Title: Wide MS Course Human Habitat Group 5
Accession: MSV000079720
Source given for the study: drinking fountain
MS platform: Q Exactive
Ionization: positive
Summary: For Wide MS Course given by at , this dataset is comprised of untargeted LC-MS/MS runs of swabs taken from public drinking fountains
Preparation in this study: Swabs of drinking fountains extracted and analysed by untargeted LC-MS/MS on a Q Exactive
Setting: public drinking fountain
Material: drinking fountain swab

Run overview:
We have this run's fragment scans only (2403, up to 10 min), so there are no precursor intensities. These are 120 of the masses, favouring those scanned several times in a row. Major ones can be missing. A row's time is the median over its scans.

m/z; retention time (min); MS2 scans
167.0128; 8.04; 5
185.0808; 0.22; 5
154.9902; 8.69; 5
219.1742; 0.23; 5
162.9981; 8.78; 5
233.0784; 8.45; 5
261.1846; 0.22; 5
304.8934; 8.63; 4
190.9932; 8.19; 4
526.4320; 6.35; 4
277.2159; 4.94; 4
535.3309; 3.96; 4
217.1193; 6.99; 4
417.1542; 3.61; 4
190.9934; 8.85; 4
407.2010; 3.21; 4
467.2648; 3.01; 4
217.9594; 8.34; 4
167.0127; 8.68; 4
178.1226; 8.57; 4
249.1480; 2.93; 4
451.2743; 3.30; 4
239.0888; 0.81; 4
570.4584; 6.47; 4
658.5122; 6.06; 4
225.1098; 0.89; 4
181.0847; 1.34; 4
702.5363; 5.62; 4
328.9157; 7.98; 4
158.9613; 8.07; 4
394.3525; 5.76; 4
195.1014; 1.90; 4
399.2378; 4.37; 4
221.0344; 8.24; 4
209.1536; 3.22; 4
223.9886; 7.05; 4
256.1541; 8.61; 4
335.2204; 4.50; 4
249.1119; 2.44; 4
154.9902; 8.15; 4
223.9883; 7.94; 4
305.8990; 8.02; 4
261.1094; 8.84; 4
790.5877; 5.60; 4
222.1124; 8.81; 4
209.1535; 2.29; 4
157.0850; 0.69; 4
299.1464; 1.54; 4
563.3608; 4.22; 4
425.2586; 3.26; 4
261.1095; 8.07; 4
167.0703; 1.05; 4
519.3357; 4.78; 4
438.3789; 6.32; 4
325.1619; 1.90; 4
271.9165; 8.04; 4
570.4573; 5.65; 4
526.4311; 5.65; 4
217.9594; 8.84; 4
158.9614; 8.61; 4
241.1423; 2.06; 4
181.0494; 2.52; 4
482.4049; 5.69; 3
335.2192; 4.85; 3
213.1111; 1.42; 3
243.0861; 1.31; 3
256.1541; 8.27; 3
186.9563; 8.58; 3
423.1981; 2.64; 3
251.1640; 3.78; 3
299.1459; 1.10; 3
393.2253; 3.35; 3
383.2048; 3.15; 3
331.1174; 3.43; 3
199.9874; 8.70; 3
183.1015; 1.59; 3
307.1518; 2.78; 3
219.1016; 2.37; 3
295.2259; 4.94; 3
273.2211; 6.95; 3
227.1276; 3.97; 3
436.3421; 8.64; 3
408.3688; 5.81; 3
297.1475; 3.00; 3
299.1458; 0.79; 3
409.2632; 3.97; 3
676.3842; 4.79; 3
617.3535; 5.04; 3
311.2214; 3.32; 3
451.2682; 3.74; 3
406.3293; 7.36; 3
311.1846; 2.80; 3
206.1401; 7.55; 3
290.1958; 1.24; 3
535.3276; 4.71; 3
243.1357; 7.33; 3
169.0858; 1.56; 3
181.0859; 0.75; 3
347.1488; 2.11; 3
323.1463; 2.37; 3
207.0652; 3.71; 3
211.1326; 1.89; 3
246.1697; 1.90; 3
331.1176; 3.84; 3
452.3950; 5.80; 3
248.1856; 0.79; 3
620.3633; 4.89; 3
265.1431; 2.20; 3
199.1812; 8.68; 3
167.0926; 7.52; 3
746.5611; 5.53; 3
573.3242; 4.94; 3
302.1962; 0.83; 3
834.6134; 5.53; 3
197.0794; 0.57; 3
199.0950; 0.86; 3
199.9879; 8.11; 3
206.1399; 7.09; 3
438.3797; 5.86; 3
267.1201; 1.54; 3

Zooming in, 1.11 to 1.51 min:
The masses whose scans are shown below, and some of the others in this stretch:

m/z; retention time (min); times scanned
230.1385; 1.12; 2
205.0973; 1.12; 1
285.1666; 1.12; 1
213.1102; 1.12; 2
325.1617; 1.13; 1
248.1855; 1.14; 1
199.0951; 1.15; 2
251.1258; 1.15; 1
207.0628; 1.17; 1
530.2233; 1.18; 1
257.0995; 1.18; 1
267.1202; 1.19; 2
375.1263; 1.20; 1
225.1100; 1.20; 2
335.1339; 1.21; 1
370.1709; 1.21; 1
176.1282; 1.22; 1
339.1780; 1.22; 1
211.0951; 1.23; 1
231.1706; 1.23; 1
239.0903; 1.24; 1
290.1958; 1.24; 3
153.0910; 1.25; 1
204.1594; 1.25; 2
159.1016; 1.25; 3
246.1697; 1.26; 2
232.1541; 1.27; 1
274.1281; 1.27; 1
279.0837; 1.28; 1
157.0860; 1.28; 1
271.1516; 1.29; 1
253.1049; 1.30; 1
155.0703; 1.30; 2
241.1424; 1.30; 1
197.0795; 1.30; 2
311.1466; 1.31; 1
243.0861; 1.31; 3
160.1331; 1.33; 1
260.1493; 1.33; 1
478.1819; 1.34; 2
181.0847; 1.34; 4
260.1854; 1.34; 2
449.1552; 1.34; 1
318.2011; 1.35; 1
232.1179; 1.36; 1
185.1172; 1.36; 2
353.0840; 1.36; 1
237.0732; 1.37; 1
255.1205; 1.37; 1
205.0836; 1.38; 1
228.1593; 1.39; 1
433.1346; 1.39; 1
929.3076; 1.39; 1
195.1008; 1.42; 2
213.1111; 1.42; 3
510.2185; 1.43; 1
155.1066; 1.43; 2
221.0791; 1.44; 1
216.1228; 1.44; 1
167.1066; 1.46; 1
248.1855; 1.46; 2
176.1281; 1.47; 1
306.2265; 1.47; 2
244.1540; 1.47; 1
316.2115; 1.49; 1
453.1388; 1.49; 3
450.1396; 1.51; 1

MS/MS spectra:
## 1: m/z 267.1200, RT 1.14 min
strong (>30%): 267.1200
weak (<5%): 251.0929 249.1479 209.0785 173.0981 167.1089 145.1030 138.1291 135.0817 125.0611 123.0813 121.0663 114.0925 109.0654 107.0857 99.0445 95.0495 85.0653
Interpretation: Best ion formula, uncertain: C12H20NaO5+. A better scan would help confirm this.

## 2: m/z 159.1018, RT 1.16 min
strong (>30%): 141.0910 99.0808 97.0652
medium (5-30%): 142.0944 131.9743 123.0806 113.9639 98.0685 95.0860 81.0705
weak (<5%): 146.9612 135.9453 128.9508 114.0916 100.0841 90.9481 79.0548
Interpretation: Ion C8H15O3+, likely [M+H]+ of C8H14O3; structure open. (p = 0.98).
Assigned peaks: 81.0705 C6H9+ | 95.0860 C7H11+ | 97.0652 C6H9O+ | 99.0808 C6H11O+ | 141.0910 C8H13O2+

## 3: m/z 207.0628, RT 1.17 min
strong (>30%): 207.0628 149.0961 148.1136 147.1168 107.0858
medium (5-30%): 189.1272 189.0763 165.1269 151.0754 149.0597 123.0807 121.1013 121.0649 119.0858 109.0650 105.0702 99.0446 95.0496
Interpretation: The ion is C9H12NaO4+. This ion alone may not settle the call.

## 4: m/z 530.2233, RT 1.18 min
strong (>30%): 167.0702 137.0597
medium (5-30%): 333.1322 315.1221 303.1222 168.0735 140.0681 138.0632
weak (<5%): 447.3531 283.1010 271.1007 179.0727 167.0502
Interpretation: Ion C24H36NO12+, likely [M+NH4]+ of C24H32O12; structure open. (p = 0.99).
Assigned peaks: 137.0597 C8H9O2+ | 167.0702 C9H11O3+ | 303.1222 C17H19O5+ | 333.1322 C18H21O6+

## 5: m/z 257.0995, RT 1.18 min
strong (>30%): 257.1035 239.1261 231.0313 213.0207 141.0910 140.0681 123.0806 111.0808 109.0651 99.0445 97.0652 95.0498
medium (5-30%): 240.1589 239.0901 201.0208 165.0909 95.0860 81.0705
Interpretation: Losses from the precursor: H2O to 239.0901. Fragments with one fitting formula: 141.0910 C8H13O2+, 111.0808 C7H11O+, 99.0445 C5H7O2+, 97.0652 C6H9O+, 95.0860 C7H11+, 95.0498 C6H7O+, 81.0705 C6H9+. Formula: undetermined. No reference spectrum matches.

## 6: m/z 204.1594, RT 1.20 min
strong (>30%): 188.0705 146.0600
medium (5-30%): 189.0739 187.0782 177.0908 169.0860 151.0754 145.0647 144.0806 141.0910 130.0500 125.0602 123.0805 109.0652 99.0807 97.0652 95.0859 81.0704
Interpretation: Best ion formula, uncertain: C10H22NO3+. Some main peaks are unassigned, so the spectrum may be mixed.

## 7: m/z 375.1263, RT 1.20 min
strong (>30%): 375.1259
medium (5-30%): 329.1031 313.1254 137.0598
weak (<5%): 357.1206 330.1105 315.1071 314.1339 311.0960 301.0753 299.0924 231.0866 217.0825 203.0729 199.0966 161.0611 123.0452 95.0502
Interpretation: Ion C14H24NaO10+, likely [M+Na]+ of C14H24O10; structure open. (p = 0.91).
Assigned peaks: 137.0598 C8H9O2+ | 199.0966 C10H15O4+ | 231.0866 C10H15O6+ | 313.1254 C13H22NaO7+ | 315.1071 C14H19O8+ | 375.1259 C14H24NaO10+ precursor

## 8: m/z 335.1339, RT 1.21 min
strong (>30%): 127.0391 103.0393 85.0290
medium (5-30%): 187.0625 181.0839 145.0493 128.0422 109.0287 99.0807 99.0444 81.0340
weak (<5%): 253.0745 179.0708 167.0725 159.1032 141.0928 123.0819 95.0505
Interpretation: Ion C14H23O9+, likely [M+H]+ of C14H22O9; structure open. (p = 0.75).
Assigned peaks: 81.0340 C5H5O+ | 85.0290 C4H5O2+ | 99.0444 C5H7O2+ | 99.0807 C6H11O+ | 103.0393 C4H7O3+ | 109.0287 C6H5O2+ | 127.0391 C6H7O3+ | 145.0493 C6H9O4+ | 179.0708 C10H11O3+

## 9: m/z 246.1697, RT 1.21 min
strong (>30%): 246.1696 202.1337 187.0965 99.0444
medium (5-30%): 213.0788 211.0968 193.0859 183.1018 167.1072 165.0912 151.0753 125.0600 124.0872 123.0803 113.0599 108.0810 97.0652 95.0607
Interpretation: Best ion formula, uncertain: C12H24NO4+. (p = 0.77).
Assigned peaks: 97.0652 C6H9O+ | 99.0444 C5H7O2+ | 108.0810 C7H10N+ | 113.0599 C6H9O2+ | 125.0600 C7H9O2+ | 151.0753 C9H11O2+ | 165.0912 C10H13O2+ | 167.1072 C10H15O2+ | 183.1018 C10H15O3+ | 187.0965 C9H15O4+ | 246.1696 C12H24NO4+ precursor

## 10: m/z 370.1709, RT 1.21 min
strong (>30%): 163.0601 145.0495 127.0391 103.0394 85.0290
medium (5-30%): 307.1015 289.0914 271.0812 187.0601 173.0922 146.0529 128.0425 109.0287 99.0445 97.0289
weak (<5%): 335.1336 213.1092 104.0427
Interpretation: Comes out with scan 7, and together they fit one molecule, C14H24O10, as [M+Na]+ there and [M+NH4]+ here. That would make the ion C14H28NO10+.
Candidates for C14H24O10 [M+NH4]+, with the chance of each: CCOC1OC(COC(=O)CC(C)(O)CC(=O)O)C(O)C(O)C1O: 0.23 | CCOC1OC(CO)C(OC(=O)CC(C)(O)CC(=O)O)C(O)C1O: 0.07 | none of these: 0.70
Assigned peaks: 85.0290 C4H5O2+ | 97.0289 C5H5O2+ | 99.0445 C5H7O2+ | 103.0394 C4H7O3+ | 109.0287 C6H5O2+ | 127.0391 C6H7O3+ | 145.0495 C6H9O4+ | 163.0601 C6H11O5+ | 187.0601 C8H11O5+ | 271.0812 C12H15O7+ | 289.0914 C12H17O8+ | 307.1015 C12H19O9+

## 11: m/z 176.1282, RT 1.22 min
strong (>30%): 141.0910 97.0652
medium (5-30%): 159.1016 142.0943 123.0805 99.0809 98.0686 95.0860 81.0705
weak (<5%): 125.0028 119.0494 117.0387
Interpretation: Elutes with scan 2, and together they fit one molecule, C8H14O3, as [M+H]+ there and [M+NH4]+ here. So this ion is probably C8H18NO3+.
Candidates for C8H14O3 [M+NH4]+, with the chance of each: 5-ethyl-5-[(1R)-1-hydroxyethyl]oxolan-2-one, CCC1(C(C)O)CCC(=O)O1: 0.05 | 4-ethyl-5-oxohexanoic acid, CCC(CCC(=O)O)C(C)=O: 0.05 | 6-(1-hydroxyethyl)-5-methyloxan-2-one, CC(O)C1OC(=O)CCC1C: 0.04 | none of these: 0.86
Assigned peaks: 81.0705 C6H9+ | 95.0860 C7H11+ | 97.0652 C6H9O+ | 99.0809 C6H11O+ | 141.0910 C8H13O2+ | 159.1016 C8H15O3+

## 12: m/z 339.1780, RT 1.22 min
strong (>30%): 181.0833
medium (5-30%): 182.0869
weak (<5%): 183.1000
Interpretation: Appears at about the same time as scan 2, and together they fit one molecule, C8H14O3, as [M+H]+ there and [2M+Na]+ here. So this ion is probably C16H28NaO6+.
Assigned peaks: 181.0833 C8H14NaO3+

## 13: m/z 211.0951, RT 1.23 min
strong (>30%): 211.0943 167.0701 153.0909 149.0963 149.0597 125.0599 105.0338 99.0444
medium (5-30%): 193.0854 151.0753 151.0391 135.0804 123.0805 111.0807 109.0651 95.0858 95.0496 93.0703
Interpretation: Losses from the precursor: H2O to 193.0854, C2H4O2 to 151.0753. Fragments with one fitting formula: 125.0599 C7H9O2+, 111.0807 C7H11O+, 109.0651 C7H9O+, 99.0444 C5H7O2+, 95.0858 C7H11+, 95.0496 C6H7O+, 93.0703 C7H9+. Formula: undetermined. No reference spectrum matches.

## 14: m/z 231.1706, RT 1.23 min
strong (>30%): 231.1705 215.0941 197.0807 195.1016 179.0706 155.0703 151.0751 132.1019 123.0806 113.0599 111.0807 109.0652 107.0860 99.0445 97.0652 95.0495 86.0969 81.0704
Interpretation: Ion C11H23N2O3+, likely [M+H]+ of C11H22N2O3; structure open. (p = 0.96). Likely class: Carboxylic acids and derivatives.
Assigned peaks: 81.0704 C6H9+ | 86.0969 C5H12N+ | 95.0495 C6H7O+ | 97.0652 C6H9O+ | 99.0445 C5H7O2+ | 107.0860 C8H11+ | 109.0652 C7H9O+ | 111.0807 C7H11O+ | 113.0599 C6H9O2+ | 132.1019 C6H14NO2+ | 231.1705 C11H23N2O3+ precursor

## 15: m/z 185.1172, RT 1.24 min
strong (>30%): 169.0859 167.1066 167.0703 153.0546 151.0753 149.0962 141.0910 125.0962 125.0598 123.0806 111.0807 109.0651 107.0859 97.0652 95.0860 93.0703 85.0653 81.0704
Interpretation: Ion C10H17O3+, likely [M+H]+ of C10H16O3; structure open. (p = 0.93).
Assigned peaks: 81.0704 C6H9+ | 85.0653 C5H9O+ | 93.0703 C7H9+ | 95.0860 C7H11+ | 97.0652 C6H9O+ | 107.0859 C8H11+ | 109.0651 C7H9O+ | 111.0807 C7H11O+ | 125.0598 C7H9O2+ | 141.0910 C8H13O2+ | 151.0753 C9H11O2+ | 167.1066 C10H15O2+ | 169.0859 C9H13O3+

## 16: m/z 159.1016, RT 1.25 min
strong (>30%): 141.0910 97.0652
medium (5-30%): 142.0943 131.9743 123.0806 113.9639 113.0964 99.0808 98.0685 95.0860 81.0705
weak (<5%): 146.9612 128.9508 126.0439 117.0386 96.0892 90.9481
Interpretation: Ion C8H15O3+, likely [M+H]+ of C8H14O3; structure open. (p = 0.94).
Assigned peaks: 81.0705 C6H9+ | 95.0860 C7H11+ | 97.0652 C6H9O+ | 99.0808 C6H11O+ | 113.0964 C7H13O+ | 141.0910 C8H13O2+

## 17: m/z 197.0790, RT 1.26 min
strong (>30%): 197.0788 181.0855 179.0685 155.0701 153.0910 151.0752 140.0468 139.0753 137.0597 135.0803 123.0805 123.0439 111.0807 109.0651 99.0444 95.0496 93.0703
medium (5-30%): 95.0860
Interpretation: Best ion formula, uncertain: C8H14NaO4+. A better scan would help confirm this. (p = 0.80).
Assigned peaks: 93.0703 C7H9+ | 95.0496 C6H7O+ | 95.0860 C7H11+ | 99.0444 C5H7O2+ | 109.0651 C7H9O+ | 111.0807 C7H11O+ | 123.0439 C7H7O2+ | 137.0597 C8H9O2+ | 139.0753 C8H11O2+ | 155.0701 C8H11O3+ | 179.0685 C8H12NaO3+ | 197.0788 C8H14NaO4+ precursor

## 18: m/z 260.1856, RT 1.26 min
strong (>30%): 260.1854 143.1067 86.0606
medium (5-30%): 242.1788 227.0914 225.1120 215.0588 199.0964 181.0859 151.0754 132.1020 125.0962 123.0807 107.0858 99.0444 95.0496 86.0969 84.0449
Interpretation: Best ion formula, uncertain: C13H26NO4+. (p = 0.89).
Assigned peaks: 84.0449 C4H6NO+ | 86.0606 C4H8NO+ | 86.0969 C5H12N+ | 95.0496 C6H7O+ | 99.0444 C5H7O2+ | 107.0858 C8H11+ | 132.1020 C6H14NO2+ | 143.1067 C8H15O2+ | 260.1854 C13H26NO4+ precursor

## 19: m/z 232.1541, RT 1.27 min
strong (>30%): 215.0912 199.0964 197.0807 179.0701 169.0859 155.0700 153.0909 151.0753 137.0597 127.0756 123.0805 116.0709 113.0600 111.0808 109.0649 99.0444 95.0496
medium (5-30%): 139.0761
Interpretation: The ion is C11H22NO4+. (p = 0.93).
Assigned peaks: 95.0496 C6H7O+ | 99.0444 C5H7O2+ | 109.0649 C7H9O+ | 111.0808 C7H11O+ | 113.0600 C6H9O2+ | 127.0756 C7H11O2+ | 137.0597 C8H9O2+ | 139.0761 C8H11O2+ | 151.0753 C9H11O2+ | 155.0700 C8H11O3+ | 169.0859 C9H13O3+

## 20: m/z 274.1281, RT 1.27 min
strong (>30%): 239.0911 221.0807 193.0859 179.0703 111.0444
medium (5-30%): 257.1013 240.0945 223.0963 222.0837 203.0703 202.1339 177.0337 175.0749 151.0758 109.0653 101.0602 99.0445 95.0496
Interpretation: The ion is C12H20NO6+. (p = 1.00).
Assigned peaks: 95.0496 C6H7O+ | 99.0445 C5H7O2+ | 101.0602 C5H9O2+ | 109.0653 C7H9O+ | 111.0444 C6H7O2+ | 151.0758 C9H11O2+ | 175.0749 C11H11O2+ | 179.0703 C10H11O3+ | 193.0859 C11H13O3+ | 203.0703 C12H11O3+ | 221.0807 C12H13O4+ | 239.0911 C12H15O5+ | 257.1013 C12H17O6+

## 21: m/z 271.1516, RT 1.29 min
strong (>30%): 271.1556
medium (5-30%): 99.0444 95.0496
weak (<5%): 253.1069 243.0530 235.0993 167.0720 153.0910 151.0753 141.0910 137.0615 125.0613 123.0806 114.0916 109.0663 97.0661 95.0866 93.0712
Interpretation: Likely inorganic or metal-containing ion. A better scan would help confirm this. (p = 0.78)

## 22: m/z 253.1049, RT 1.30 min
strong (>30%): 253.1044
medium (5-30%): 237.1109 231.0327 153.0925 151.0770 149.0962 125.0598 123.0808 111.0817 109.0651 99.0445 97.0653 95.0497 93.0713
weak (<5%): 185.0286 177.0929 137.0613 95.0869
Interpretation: Best ion formula, uncertain: C11H18NaO5+.

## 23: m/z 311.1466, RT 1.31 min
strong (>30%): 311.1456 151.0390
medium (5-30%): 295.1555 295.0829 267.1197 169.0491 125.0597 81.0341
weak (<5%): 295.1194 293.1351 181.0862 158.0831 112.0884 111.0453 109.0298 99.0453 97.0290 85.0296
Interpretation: Fragments with one fitting formula: 125.0597 C7H9O2+, 81.0341 C5H5O+. Tentative formulas, best first: C14H24NaO6+, score 0.16. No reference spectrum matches.

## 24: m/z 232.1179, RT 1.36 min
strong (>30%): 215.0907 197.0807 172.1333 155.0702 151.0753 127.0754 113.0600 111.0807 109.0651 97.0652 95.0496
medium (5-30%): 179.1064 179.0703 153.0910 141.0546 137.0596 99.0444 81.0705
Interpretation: The ion is C10H18NO5+. (p = 1.00).
Assigned peaks: 81.0705 C6H9+ | 95.0496 C6H7O+ | 97.0652 C6H9O+ | 99.0444 C5H7O2+ | 109.0651 C7H9O+ | 111.0807 C7H11O+ | 113.0600 C6H9O2+ | 127.0754 C7H11O2+ | 137.0596 C8H9O2+ | 141.0546 C7H9O3+ | 151.0753 C9H11O2+ | 155.0702 C8H11O3+ | 179.0703 C10H11O3+ | 197.0807 C10H13O4+ | 215.0907 C10H15O5+

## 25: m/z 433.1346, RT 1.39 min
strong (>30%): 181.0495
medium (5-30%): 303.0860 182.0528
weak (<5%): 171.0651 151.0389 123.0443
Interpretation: The ion is C18H25O12+. A better scan would help confirm this. (p = 0.92).
Assigned peaks: 151.0389 C8H7O3+ | 181.0495 C9H9O4+ | 303.0860 C16H15O6+

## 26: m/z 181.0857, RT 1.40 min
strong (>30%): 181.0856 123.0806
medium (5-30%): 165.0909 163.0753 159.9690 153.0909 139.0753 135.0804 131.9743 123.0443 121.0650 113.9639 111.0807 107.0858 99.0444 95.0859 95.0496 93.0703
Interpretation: Best ion formula, uncertain: C10H13O3+. (p = 0.88).
Assigned peaks: 93.0703 C7H9+ | 95.0496 C6H7O+ | 95.0859 C7H11+ | 99.0444 C5H7O2+ | 107.0858 C8H11+ | 111.0807 C7H11O+ | 121.0650 C8H9O+ | 123.0443 C7H7O2+ | 139.0753 C8H11O2+ | 163.0753 C10H11O2+ | 181.0856 C10H13O3+ precursor

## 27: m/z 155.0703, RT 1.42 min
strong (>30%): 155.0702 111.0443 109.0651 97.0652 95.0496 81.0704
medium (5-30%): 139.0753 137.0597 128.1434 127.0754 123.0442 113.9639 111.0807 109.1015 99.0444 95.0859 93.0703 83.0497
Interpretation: The ion is C8H11O3+. (p = 1.00).
Assigned peaks: 81.0704 C6H9+ | 83.0497 C5H7O+ | 93.0703 C7H9+ | 95.0496 C6H7O+ | 97.0652 C6H9O+ | 99.0444 C5H7O2+ | 109.0651 C7H9O+ | 111.0443 C6H7O2+ | 111.0807 C7H11O+ | 123.0442 C7H7O2+ | 127.0754 C7H11O2+ | 137.0597 C8H9O2+ | 155.0702 C8H11O3+ precursor

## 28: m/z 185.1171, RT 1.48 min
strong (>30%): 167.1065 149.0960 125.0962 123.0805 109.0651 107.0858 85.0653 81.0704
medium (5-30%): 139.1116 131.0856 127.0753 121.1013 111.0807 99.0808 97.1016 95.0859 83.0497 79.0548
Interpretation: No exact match. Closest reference: 6-[(2Z)-pent-2-en-1-yl]oxan-2-one, CCC=CCC1CCCC(=O)O1 ([M+H]+ 169.1223), shifted by +15.9949 (+O). 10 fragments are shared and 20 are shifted. Formula C10H16O3, [M+H]+. The formula is firmer than the structure.
Assigned peaks: 79.0548 C6H7+ | 81.0704 C6H9+ | 83.0497 C5H7O+ | 85.0653 C5H9O+ | 95.0859 C7H11+ | 97.1016 C7H13+ | 99.0808 C6H11O+ | 107.0858 C8H11+ | 109.0651 C7H9O+ | 111.0807 C7H11O+ | 127.0753 C7H11O2+ | 139.1116 C9H15O+ | 167.1065 C10H15O2+

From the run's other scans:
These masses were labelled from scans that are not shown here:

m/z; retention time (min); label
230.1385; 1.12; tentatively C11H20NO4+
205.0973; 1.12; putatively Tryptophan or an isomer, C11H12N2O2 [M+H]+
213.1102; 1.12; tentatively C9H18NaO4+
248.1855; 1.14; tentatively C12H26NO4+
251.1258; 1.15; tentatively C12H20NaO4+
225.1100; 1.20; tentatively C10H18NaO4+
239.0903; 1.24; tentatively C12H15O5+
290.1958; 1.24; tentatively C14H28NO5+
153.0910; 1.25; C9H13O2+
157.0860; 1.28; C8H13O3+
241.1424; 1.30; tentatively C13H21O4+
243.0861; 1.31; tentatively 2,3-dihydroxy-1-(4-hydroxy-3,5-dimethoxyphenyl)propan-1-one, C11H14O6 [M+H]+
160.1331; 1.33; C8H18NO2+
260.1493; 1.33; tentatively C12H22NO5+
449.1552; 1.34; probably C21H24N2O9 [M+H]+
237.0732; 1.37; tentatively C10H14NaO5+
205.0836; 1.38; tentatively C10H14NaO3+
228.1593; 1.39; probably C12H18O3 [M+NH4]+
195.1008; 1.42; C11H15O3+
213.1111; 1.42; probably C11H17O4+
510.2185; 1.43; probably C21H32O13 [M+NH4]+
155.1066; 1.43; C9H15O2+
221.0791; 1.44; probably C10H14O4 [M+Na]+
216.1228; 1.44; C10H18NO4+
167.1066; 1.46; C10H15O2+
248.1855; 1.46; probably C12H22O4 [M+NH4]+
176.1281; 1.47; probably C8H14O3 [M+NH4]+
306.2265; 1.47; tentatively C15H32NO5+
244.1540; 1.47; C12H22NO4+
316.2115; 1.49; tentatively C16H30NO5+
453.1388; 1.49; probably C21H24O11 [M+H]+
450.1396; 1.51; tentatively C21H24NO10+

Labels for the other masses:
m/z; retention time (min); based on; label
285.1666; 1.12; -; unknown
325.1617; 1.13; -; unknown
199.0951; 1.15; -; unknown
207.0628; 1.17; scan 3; probably C9H12NaO4+
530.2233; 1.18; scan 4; probably C24H32O12 [M+NH4]+
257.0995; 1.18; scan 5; unknown
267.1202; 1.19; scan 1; tentatively C12H20NaO5+
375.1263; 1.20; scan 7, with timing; probably [M+Na]+ of the molecule that gives 370.1709 (C14H24O10)
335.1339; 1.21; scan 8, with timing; probably [M+H-H2O]+ of the molecule that gives 370.1709 (C14H24O10)
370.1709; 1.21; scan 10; probably C14H24O10 [M+NH4]+
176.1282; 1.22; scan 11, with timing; probably [M+NH4]+ of the molecule that gives 159.1016 (C8H14O3)
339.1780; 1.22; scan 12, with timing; probably [2M+Na]+ of the molecule that gives 159.1016 (C8H14O3)
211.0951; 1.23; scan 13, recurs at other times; unknown (perhaps background, or a peak's tail)
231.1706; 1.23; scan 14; probably C11H22N2O3 [M+H]+
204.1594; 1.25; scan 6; tentatively C10H22NO3+ (the spectrum may be mixed)
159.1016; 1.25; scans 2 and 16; probably C8H14O3 [M+H]+
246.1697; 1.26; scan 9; tentatively C12H24NO4+
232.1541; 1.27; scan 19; C11H22NO4+
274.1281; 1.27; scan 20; C12H20NO6+
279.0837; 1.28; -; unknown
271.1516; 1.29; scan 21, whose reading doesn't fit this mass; unknown
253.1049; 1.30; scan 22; tentatively C11H18NaO5+
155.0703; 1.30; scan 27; C8H11O3+
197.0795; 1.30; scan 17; tentatively C8H14NaO4+
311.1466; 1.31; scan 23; unknown
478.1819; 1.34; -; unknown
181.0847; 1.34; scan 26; tentatively C10H13O3+
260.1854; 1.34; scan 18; tentatively C13H26NO4+
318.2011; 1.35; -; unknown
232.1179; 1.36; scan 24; C10H18NO5+
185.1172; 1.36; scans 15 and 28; probably C10H16O3 [M+H]+
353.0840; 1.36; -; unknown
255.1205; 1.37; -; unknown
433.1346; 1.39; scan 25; probably C18H25O12+
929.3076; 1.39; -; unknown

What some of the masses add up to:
- At 1.21 min, 3 masses probably come from one molecule, C14H24O10: 370.1709 [M+NH4]+, 375.1263 [M+Na]+ and 335.1339 [M+H-H2O]+.
- At 1.25 min, 3 masses probably come from one molecule, C8H14O3: 159.1016 [M+H]+, 176.1282 [M+NH4]+ and 339.1780 [2M+Na]+.